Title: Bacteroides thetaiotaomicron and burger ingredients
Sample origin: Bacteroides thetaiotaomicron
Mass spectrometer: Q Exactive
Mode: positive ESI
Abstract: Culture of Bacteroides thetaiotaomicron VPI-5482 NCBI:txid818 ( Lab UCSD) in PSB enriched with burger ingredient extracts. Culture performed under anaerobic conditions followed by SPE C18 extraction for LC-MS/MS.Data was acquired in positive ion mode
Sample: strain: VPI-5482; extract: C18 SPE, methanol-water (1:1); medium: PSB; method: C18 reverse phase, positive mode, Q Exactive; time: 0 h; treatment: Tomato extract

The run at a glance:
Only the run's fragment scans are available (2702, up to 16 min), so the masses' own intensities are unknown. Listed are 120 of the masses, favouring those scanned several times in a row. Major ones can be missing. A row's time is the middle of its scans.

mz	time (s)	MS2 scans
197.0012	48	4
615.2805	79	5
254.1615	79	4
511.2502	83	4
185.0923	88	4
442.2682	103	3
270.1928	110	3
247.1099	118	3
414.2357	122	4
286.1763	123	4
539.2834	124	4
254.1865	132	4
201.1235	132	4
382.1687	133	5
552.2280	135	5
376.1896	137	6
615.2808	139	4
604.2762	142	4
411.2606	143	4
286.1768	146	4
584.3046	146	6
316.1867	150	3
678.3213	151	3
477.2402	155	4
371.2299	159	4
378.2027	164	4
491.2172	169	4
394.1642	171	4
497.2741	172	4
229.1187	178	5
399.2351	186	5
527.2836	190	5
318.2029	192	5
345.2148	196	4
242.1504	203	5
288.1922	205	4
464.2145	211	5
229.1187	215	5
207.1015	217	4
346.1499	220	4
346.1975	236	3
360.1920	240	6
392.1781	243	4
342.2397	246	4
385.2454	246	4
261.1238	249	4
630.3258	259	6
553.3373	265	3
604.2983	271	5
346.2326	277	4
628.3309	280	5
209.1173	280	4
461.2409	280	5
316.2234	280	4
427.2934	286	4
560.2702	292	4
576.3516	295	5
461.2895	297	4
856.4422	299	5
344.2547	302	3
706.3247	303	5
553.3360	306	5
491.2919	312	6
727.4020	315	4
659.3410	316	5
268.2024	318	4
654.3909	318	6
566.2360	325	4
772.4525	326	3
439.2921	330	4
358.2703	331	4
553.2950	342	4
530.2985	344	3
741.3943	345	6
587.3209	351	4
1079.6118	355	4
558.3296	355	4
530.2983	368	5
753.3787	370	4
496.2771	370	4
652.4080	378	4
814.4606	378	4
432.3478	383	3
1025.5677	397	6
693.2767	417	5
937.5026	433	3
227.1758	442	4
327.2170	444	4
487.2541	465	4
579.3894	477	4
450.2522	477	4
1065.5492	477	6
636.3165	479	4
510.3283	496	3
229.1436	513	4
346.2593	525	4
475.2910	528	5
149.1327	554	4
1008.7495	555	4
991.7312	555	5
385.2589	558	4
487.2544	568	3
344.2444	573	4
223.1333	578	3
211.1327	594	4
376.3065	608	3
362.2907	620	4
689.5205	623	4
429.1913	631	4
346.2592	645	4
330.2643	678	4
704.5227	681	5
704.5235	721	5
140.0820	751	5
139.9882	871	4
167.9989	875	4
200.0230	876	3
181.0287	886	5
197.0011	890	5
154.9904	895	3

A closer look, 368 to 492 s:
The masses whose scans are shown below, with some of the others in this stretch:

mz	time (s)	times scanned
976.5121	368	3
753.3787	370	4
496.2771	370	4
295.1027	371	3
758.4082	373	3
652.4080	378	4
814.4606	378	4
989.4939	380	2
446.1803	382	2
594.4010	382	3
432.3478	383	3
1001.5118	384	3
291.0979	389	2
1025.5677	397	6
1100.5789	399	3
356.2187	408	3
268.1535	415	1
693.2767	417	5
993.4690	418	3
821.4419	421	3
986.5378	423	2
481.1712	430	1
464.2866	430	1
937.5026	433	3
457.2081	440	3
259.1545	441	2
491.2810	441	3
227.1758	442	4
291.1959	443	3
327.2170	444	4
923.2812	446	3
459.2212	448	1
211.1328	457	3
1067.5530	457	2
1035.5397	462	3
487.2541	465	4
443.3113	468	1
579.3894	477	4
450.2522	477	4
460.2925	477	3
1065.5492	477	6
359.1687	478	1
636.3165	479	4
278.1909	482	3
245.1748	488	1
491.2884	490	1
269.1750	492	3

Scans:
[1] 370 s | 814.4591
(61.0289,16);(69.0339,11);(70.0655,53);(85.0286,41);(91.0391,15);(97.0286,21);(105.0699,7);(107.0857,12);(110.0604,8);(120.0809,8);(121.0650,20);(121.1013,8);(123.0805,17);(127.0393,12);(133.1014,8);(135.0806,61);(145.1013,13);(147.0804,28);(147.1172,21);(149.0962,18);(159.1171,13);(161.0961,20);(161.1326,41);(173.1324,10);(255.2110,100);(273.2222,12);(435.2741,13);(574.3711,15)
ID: Likely formula C41H67NO15 ([M+H]+, ion C41H68NO15+). Class: Steroids and steroid derivatives.
Peak formulas, by exact mass: m/z 61.0289 C2H5O2+; m/z 69.0339 C4H5O+; m/z 70.0655 C4H8N+; m/z 85.0286 C4H5O2+; m/z 91.0391 C3H7O3+; m/z 97.0286 C5H5O2+; m/z 105.0699 C8H9+; m/z 107.0857 C8H11+; m/z 110.0604 C6H8NO+; m/z 120.0809 C8H10N+; m/z 121.0650 C8H9O+; m/z 121.1013 C9H13+; m/z 123.0805 C8H11O+; m/z 127.0393 C6H7O3+; m/z 133.1014 C10H13+; m/z 135.0806 C9H11O+; m/z 145.1013 C11H13+; m/z 147.0804 C10H11O+; m/z 147.1172 C11H15+; m/z 149.0962 C10H13O+; m/z 159.1171 C12H15+; m/z 161.0961 C11H13O+; m/z 161.1326 C12H17+; m/z 173.1324 C13H17+; m/z 255.2110 C19H27+; m/z 273.2222 C19H29O+; m/z 435.2741 C25H39O6+; m/z 574.3711 C30H54O10+•

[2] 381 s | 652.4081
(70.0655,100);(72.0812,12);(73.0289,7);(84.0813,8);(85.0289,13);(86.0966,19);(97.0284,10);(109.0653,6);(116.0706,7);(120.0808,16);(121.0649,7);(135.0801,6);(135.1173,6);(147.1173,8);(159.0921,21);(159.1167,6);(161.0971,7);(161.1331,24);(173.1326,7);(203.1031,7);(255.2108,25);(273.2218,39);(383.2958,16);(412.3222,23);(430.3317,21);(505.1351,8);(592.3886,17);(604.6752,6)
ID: Neutral losses: C2H4O2 to 592.3886. Small ions: 173.1326 C13H17+, 161.1331 C12H17+, 159.1167 C12H15+, 159.0921 C10H11N2+, 147.1173 C11H15+, 135.1173 C10H15+, 121.0649 C8H9O+, 120.0808 C8H10N+, 116.0706 C5H10NO2+, 109.0653 C7H9O+, 97.0284 C5H5O2+, 86.0966 C5H12N+, 85.0289 C4H5O2+, 84.0813 C5H10N+, 73.0289 C3H5O2+, 72.0812 C4H10N+, 70.0655 C4H8N+. Often a marker: 159.0921 (tryptophan immonium), 120.0808 (phenylalanine immonium), 86.0966 (leucine or isoleucine immonium); isomers are possible.

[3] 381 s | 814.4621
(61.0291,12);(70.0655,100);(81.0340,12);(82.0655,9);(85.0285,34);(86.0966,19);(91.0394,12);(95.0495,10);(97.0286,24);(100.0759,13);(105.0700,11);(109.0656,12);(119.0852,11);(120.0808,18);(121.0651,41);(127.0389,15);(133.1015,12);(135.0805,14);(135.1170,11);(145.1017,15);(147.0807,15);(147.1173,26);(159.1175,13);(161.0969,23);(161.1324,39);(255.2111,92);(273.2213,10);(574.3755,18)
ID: Likely formula C41H67NO15 ([M+H]+, ion C41H68NO15+). Class: Steroids and steroid derivatives.
Peak formulas, by exact mass: m/z 61.0291 C2H5O2+; m/z 70.0655 C4H8N+; m/z 81.0340 C5H5O+; m/z 82.0655 C5H8N+; m/z 85.0285 C4H5O2+; m/z 86.0966 C5H12N+; m/z 91.0394 C3H7O3+; m/z 95.0495 C6H7O+; m/z 97.0286 C5H5O2+; m/z 100.0759 C5H10NO+; m/z 105.0700 C8H9+; m/z 109.0656 C7H9O+; m/z 119.0852 C9H11+; m/z 120.0808 C8H10N+; m/z 121.0651 C8H9O+; m/z 127.0389 C6H7O3+; m/z 133.1015 C10H13+; m/z 135.0805 C9H11O+; m/z 135.1170 C10H15+; m/z 145.1017 C11H13+; m/z 147.0807 C10H11O+; m/z 147.1173 C11H15+; m/z 159.1175 C12H15+; m/z 161.0969 C11H13O+; m/z 161.1324 C12H17+; m/z 255.2111 C19H27+; m/z 273.2213 C19H29O+; m/z 574.3755 C33H52NO7+

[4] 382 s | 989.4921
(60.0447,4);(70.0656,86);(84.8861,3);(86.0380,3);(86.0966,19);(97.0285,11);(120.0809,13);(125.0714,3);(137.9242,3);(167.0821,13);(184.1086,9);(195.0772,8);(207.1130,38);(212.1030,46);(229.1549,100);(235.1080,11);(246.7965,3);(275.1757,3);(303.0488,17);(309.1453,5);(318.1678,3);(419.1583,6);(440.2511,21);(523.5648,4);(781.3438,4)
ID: Best ion formula, uncertain: C45H69N10O15+.
Peak formulas, by exact mass: m/z 70.0656 C4H8N+; m/z 86.0966 C5H12N+; m/z 97.0285 C5H5O2+; m/z 120.0809 C8H10N+; m/z 167.0821 C8H11N2O2+; m/z 184.1086 C8H14N3O2+; m/z 195.0772 C9H11N2O3+; m/z 207.1130 C11H15N2O2+; m/z 212.1030 C9H14N3O3+; m/z 229.1549 C11H21N2O3+; m/z 235.1080 C12H15N2O3+

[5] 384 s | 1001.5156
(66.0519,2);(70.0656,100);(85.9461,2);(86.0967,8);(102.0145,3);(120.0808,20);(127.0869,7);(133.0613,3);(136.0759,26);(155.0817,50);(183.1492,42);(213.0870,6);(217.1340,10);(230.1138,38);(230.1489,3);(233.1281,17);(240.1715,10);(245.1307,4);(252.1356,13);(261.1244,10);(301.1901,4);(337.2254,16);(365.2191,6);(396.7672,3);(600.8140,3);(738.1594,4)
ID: Tentatively CCC(C)C(NC(=O)C1CCCN1C(=O)CNC(=O)C1CCCN1C(=O)C(Cc1ccccc1)NC(=O)C1CCCN1C(=O)C(N)Cc1ccc(O)cc1)C(=O)N1CCCC1C(=O)NC(CC(N)=O)C(=O)O or a related isomer (C50H68N10O12, [M+H]+).
Peak formulas, by exact mass: m/z 70.0656 C4H8N+; m/z 86.0967 C5H12N+; m/z 120.0808 C8H10N+; m/z 127.0869 C6H11N2O+; m/z 136.0759 C8H10NO+; m/z 155.0817 C7H11N2O2+; m/z 183.1492 C10H19N2O+; m/z 213.0870 C9H13N2O4+; m/z 217.1340 C13H17N2O+; m/z 230.1138 C9H16N3O4+; m/z 233.1281 C13H17N2O2+; m/z 240.1715 C12H22N3O2+; m/z 261.1244 C14H17N2O3+
Candidates for C50H68N10O12 [M+H]+, with the chance of each: CCC(C)C(NC(=O)C1CCCN1C(=O)CNC(=O)C1CCCN1C(=O)C(Cc1ccccc1)NC(=O)C1CCCN1C(=O)C(N)Cc1ccc(O)cc1)C(=O)N1CCCC1C(=O)NC(CC(N)=O)C(=O)O 0.41; none of these 0.59

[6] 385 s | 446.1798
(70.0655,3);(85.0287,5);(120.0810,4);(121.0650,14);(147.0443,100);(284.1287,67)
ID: Tentatively O=C(C=Cc1ccc(OC2OC(CO)C(O)C(O)C2O)cc1)NCCc1ccc(O)cc1 or a related isomer (C23H27NO8, [M+H]+).
Peak formulas, by exact mass: m/z 85.0287 C4H5O2+; m/z 121.0650 C8H9O+; m/z 147.0443 C9H7O2+; m/z 284.1287 C17H18NO3+ (C6H10O5 lost)

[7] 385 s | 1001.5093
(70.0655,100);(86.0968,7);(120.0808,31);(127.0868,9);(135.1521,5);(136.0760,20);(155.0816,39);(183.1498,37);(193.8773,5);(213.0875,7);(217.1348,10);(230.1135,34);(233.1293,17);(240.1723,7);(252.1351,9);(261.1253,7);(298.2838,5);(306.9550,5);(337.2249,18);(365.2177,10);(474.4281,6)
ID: Tentatively CCC(C)C(NC(=O)C1CCCN1C(=O)CNC(=O)C1CCCN1C(=O)C(Cc1ccccc1)NC(=O)C1CCCN1C(=O)C(N)Cc1ccc(O)cc1)C(=O)N1CCCC1C(=O)NC(CC(N)=O)C(=O)O or a related isomer (C50H68N10O12, [M+H]+).
Peak formulas, by exact mass: m/z 70.0655 C4H8N+; m/z 86.0968 C5H12N+; m/z 120.0808 C8H10N+; m/z 127.0868 C6H11N2O+; m/z 136.0760 C8H10NO+; m/z 155.0816 C7H11N2O2+; m/z 183.1498 C10H19N2O+; m/z 213.0875 C9H13N2O4+; m/z 217.1348 C13H17N2O+; m/z 230.1135 C9H16N3O4+; m/z 233.1293 C13H17N2O2+; m/z 252.1351 C12H18N3O3+
Candidates for C50H68N10O12 [M+H]+, with the chance of each: CCC(C)C(NC(=O)C1CCCN1C(=O)CNC(=O)C1CCCN1C(=O)C(Cc1ccccc1)NC(=O)C1CCCN1C(=O)C(N)Cc1ccc(O)cc1)C(=O)N1CCCC1C(=O)NC(CC(N)=O)C(=O)O 0.41; none of these 0.59

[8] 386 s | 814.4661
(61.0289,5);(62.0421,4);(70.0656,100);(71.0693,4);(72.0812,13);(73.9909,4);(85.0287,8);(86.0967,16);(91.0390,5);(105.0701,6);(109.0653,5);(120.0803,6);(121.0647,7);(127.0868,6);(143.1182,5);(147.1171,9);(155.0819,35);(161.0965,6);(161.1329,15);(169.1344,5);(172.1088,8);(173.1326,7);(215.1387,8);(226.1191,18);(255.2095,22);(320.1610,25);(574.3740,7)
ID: Best ion formula, uncertain: C48H60N7O5+.
Peak formulas, by exact mass: m/z 61.0289 C2H5O2+; m/z 70.0656 C4H8N+; m/z 72.0812 C4H10N+; m/z 85.0287 C4H5O2+; m/z 86.0967 C5H12N+; m/z 91.0390 C3H7O3+; m/z 105.0701 C8H9+; m/z 109.0653 C7H9O+; m/z 120.0803 C8H10N+; m/z 121.0647 C8H9O+; m/z 127.0868 C6H11N2O+; m/z 143.1182 C7H15N2O+; m/z 147.1171 C11H15+; m/z 155.0819 C7H11N2O2+; m/z 161.0965 C11H13O+; m/z 161.1329 C12H17+; m/z 169.1344 C9H17N2O+; m/z 172.1088 C7H14N3O2+; m/z 173.1326 C13H17+; m/z 215.1387 C10H19N2O3+; m/z 226.1191 C10H16N3O3+; m/z 320.1610 C16H22N3O4+; m/z 574.3740 C34H48N5O3+

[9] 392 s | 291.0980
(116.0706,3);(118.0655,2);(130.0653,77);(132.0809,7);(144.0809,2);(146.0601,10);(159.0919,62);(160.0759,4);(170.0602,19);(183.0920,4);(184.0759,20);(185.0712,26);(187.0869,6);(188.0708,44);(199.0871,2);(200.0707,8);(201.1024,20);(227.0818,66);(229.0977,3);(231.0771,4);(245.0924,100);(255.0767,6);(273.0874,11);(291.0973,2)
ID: Tentatively Malonyltryptophan, O=C(O)CC(=O)NC(Cc1c[nH]c2ccccc12)C(=O)O (C14H14N2O5, [M+H]+). Class: Carboxylic acids and derivatives.
Peak formulas, by exact mass: m/z 130.0653 C9H8N+ (C5H7NO5 lost); m/z 132.0809 C9H10N+ (C5H5NO5 lost); m/z 146.0601 C9H8NO+ (C5H7NO4 lost); m/z 159.0919 C10H11N2+ (C4H4O5 lost); m/z 160.0759 C10H10NO+ (C4H5NO4 lost); m/z 170.0602 C11H8NO+ (C3H7NO4 lost); m/z 184.0759 C12H10NO+ (C2H5NO4 lost); m/z 185.0712 C11H9N2O+ (C3H6O4 lost); m/z 187.0869 C11H11N2O+ (C3H4O4 lost); m/z 188.0708 C11H10NO2+ (C3H5NO3 lost); m/z 200.0707 C12H10NO2+ (C2H5NO3 lost); m/z 201.1024 C12H13N2O+ (C2H2O4 lost); m/z 227.0818 C13H11N2O2+ (CH2O2 + H2O lost); m/z 245.0924 C13H13N2O3+ (CH2O2 lost); m/z 255.0767 C14H11N2O3+ (2 H2O lost); m/z 273.0874 C14H13N2O4+ (H2O lost); m/z 291.0973 C14H15N2O5+ precursor
Candidates for C14H14N2O5 [M+H]+, with the chance of each: Malonyltryptophan, O=C(O)CC(=O)NC(Cc1c[nH]c2ccccc12)C(=O)O 0.68; none of these 0.32

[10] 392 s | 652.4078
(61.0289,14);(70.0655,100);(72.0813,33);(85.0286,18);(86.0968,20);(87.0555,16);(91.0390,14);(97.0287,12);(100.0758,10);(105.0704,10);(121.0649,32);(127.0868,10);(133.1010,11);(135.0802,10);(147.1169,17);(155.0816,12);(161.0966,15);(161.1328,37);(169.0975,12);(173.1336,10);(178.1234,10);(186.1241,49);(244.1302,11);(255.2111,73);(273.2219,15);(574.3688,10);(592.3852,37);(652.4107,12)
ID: Candidate ion formulas, none certain: C36H54N5O6+ 0.09. Neutral losses: C2H4O2 to 592.3852. Small ions: 169.0975 C8H13N2O2+, 161.1328 C12H17+, 155.0816 C7H11N2O2+, 147.1169 C11H15+, 135.0802 C9H11O+, 133.1010 C10H13+, 127.0868 C6H11N2O+, 121.0649 C8H9O+, 105.0704 C8H9+, 100.0758 C5H10NO+, 97.0287 C5H5O2+, 91.0390 C3H7O3+, 87.0555 C3H7N2O+, 86.0968 C5H12N+, 85.0286 C4H5O2+, 72.0813 C4H10N+, 70.0655 C4H8N+, 61.0289 C2H5O2+. Often a marker: 86.0968 (leucine or isoleucine immonium), 70.0655 (proline immonium); isomers are possible.

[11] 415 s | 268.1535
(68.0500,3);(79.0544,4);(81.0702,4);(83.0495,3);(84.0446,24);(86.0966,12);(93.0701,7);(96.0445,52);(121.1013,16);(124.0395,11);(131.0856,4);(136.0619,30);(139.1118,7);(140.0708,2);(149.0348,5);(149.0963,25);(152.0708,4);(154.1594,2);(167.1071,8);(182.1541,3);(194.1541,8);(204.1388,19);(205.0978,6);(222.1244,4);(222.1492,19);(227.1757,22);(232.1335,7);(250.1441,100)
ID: Neutral losses: H2O to 250.1441. Small ions: 167.1071 C10H15O2+, 149.0963 C10H13O+, 139.1118 C9H15O+, 136.0619 C5H6N5+, 124.0395 C6H6NO2+, 121.1013 C9H13+, 96.0445 C5H6NO+, 93.0701 C7H9+, 86.0966 C5H12N+, 84.0446 C4H6NO+. Often a marker: 136.0619 (protonated adenine), 84.0446 (glutamate or glutamine fragment); isomers are possible.

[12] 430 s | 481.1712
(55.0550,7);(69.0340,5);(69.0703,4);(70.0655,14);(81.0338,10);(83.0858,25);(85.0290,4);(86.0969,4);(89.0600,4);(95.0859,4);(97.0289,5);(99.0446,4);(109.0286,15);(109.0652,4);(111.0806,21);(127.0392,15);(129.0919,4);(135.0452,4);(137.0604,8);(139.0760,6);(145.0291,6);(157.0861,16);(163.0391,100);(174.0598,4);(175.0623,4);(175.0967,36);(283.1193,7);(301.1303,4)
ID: Small ions: 157.0861 C8H13O3+, 139.0760 C8H11O2+, 137.0604 C8H9O2+, 127.0392 C6H7O3+, 111.0806 C7H11O+, 109.0286 C6H5O2+, 97.0289 C5H5O2+, 83.0858 C6H11+, 81.0338 C5H5O+, 70.0655 C4H8N+.

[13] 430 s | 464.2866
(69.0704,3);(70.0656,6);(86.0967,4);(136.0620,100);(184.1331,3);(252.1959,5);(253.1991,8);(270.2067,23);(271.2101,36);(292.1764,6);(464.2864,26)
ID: Small ions: 136.0620 C5H6N5+, 70.0656 C4H8N+. Often a marker: 136.0620 (protonated adenine); isomers are possible.

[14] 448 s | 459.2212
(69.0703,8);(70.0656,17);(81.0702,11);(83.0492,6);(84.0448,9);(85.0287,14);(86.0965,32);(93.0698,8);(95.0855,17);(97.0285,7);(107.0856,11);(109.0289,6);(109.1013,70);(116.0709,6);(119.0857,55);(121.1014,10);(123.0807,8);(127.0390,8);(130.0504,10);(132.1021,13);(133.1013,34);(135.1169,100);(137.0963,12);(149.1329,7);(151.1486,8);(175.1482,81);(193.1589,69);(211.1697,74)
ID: Small ions: 151.1486 C11H19+, 149.1329 C11H17+, 137.0963 C9H13O+, 135.1169 C10H15+, 133.1013 C10H13+, 132.1021 C6H14NO2+, 130.0504 C5H8NO3+, 127.0390 C6H7O3+, 123.0807 C8H11O+, 121.1014 C9H13+, 119.0857 C9H11+, 116.0709 C5H10NO2+, 109.1013 C8H13+, 109.0289 C6H5O2+, 107.0856 C8H11+, 97.0285 C5H5O2+, 95.0855 C7H11+, 93.0698 C7H9+, 86.0965 C5H12N+, 85.0287 C4H5O2+, 84.0448 C4H6NO+, 83.0492 C5H7O+, 81.0702 C6H9+, 70.0656 C4H8N+, 69.0703 C5H9+. Often a marker: 86.0965 (leucine or isoleucine immonium), 70.0656 (proline immonium); isomers are possible.

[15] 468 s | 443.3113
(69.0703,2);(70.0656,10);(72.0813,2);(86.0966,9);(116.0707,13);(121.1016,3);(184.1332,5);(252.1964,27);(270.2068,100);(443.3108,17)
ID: Candidate ion formulas, none certain: C23H43N2O6+ 0.63. If right, neutral C23H42N2O6, [M+H]+. If C23H43N2O6+: assigned ions: 270.2068 C15H28NO3+, 252.1964 C15H26NO2+, 184.1332 C10H18NO2+, 116.0707 C5H10NO2+, 86.0966 C5H12N+, 70.0656 C4H8N+.

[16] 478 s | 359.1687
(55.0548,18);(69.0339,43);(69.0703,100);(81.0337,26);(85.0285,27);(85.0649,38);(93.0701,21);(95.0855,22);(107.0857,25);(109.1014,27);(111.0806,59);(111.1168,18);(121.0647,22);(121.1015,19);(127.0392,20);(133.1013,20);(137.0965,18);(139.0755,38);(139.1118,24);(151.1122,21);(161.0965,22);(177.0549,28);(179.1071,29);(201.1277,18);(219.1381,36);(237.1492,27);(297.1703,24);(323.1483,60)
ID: Neutral losses: 2 H2O to 323.1483. Small ions: 151.1122 C10H15O+, 139.1118 C9H15O+, 137.0965 C9H13O+, 133.1013 C10H13+, 127.0392 C6H7O3+, 121.1015 C9H13+, 121.0647 C8H9O+, 111.1168 C8H15+, 111.0806 C7H11O+, 109.1014 C8H13+, 107.0857 C8H11+, 95.0855 C7H11+, 93.0701 C7H9+, 85.0649 C5H9O+, 85.0285 C4H5O2+, 81.0337 C5H5O+, 69.0703 C5H9+, 69.0339 C4H5O+, 55.0548 C4H7+.

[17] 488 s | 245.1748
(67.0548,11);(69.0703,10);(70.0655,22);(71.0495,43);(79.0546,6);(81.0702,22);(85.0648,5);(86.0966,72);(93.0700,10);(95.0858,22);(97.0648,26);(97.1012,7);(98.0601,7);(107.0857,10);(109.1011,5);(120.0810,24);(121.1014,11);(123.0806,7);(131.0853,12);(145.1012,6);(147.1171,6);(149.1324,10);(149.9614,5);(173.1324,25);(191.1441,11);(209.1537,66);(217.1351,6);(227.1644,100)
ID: Neutral losses: H2O to 227.1644, 2 H2O to 209.1537, 3 H2O to 191.1441. Small ions: 120.0810 C8H10N+, 97.1012 C7H13+, 97.0648 C6H9O+, 95.0858 C7H11+, 86.0966 C5H12N+, 81.0702 C6H9+, 71.0495 C4H7O+, 70.0655 C4H8N+, 69.0703 C5H9+, 67.0548 C5H7+. Often a marker: 120.0810 (phenylalanine immonium), 86.0966 (leucine or isoleucine immonium), 70.0655 (proline immonium); isomers are possible.

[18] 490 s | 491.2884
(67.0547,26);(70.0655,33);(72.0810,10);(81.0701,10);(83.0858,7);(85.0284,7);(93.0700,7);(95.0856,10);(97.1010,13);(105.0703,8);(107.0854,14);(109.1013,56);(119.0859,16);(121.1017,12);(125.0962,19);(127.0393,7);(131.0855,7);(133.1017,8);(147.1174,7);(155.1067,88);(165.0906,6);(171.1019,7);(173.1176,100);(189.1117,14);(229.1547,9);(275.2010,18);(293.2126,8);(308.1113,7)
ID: Candidate ion formulas, none certain: C23H44N2O7P+ 0.18. Small ions: 173.1176 C9H17O3+, 171.1019 C9H15O3+, 155.1067 C9H15O2+, 147.1174 C11H15+, 133.1017 C10H13+, 131.0855 C10H11+, 127.0393 C6H7O3+, 125.0962 C8H13O+, 121.1017 C9H13+, 119.0859 C9H11+, 109.1013 C8H13+, 107.0854 C8H11+, 105.0703 C8H9+, 97.1010 C7H13+, 95.0856 C7H11+, 93.0700 C7H9+, 85.0284 C4H5O2+, 83.0858 C6H11+, 81.0701 C6H9+, 72.0810 C4H10N+, 70.0655 C4H8N+, 67.0547 C5H7+. Often a marker: 70.0655 (proline immonium); isomers are possible.

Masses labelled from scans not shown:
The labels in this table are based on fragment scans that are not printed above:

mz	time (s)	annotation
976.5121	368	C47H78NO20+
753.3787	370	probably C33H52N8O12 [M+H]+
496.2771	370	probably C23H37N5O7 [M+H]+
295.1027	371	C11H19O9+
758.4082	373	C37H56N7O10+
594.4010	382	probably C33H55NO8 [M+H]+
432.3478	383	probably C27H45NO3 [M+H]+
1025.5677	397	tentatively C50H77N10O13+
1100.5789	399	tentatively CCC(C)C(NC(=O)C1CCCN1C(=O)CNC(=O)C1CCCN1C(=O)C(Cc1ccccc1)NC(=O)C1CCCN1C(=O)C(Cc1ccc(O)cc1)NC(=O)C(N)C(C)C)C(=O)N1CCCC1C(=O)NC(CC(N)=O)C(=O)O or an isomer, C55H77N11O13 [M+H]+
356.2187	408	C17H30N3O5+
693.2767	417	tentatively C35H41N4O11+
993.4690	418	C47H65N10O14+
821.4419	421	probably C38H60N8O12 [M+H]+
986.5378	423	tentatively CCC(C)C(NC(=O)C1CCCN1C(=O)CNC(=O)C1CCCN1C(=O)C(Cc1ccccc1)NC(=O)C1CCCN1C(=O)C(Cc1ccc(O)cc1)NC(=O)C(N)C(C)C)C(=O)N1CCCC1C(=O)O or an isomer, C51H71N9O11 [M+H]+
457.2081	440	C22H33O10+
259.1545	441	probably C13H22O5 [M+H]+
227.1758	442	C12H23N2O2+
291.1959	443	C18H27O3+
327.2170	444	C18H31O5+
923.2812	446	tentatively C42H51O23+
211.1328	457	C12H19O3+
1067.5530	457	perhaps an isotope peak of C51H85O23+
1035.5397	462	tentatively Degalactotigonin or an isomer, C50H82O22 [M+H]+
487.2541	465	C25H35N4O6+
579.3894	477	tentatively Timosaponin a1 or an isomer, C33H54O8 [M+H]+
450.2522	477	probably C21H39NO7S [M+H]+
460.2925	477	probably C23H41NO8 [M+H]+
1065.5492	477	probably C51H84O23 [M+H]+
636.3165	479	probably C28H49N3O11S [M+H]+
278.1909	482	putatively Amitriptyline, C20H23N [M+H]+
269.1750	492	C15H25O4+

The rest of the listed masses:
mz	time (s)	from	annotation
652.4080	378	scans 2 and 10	not assigned
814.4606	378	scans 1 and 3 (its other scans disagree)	probably C41H67NO15 [M+H]+
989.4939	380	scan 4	tentatively C45H69N10O15+
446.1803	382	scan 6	tentatively O=C(C=Cc1ccc(OC2OC(CO)C(O)C(O)C2O)cc1)NCCc1ccc(O)cc1 or an isomer, C23H27NO8 [M+H]+
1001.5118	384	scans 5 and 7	tentatively CCC(C)C(NC(=O)C1CCCN1C(=O)CNC(=O)C1CCCN1C(=O)C(Cc1ccccc1)NC(=O)C1CCCN1C(=O)C(N)Cc1ccc(O)cc1)C(=O)N1CCCC1C(=O)NC(CC(N)=O)C(=O)O or an isomer, C50H68N10O12 [M+H]+
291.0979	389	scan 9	tentatively Malonyltryptophan, C14H14N2O5 [M+H]+
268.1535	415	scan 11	not assigned
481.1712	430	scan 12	not assigned
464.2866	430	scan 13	not assigned
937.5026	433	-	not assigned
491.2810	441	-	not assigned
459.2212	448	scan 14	not assigned
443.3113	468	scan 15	not assigned
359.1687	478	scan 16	not assigned
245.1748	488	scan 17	not assigned
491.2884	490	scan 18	not assigned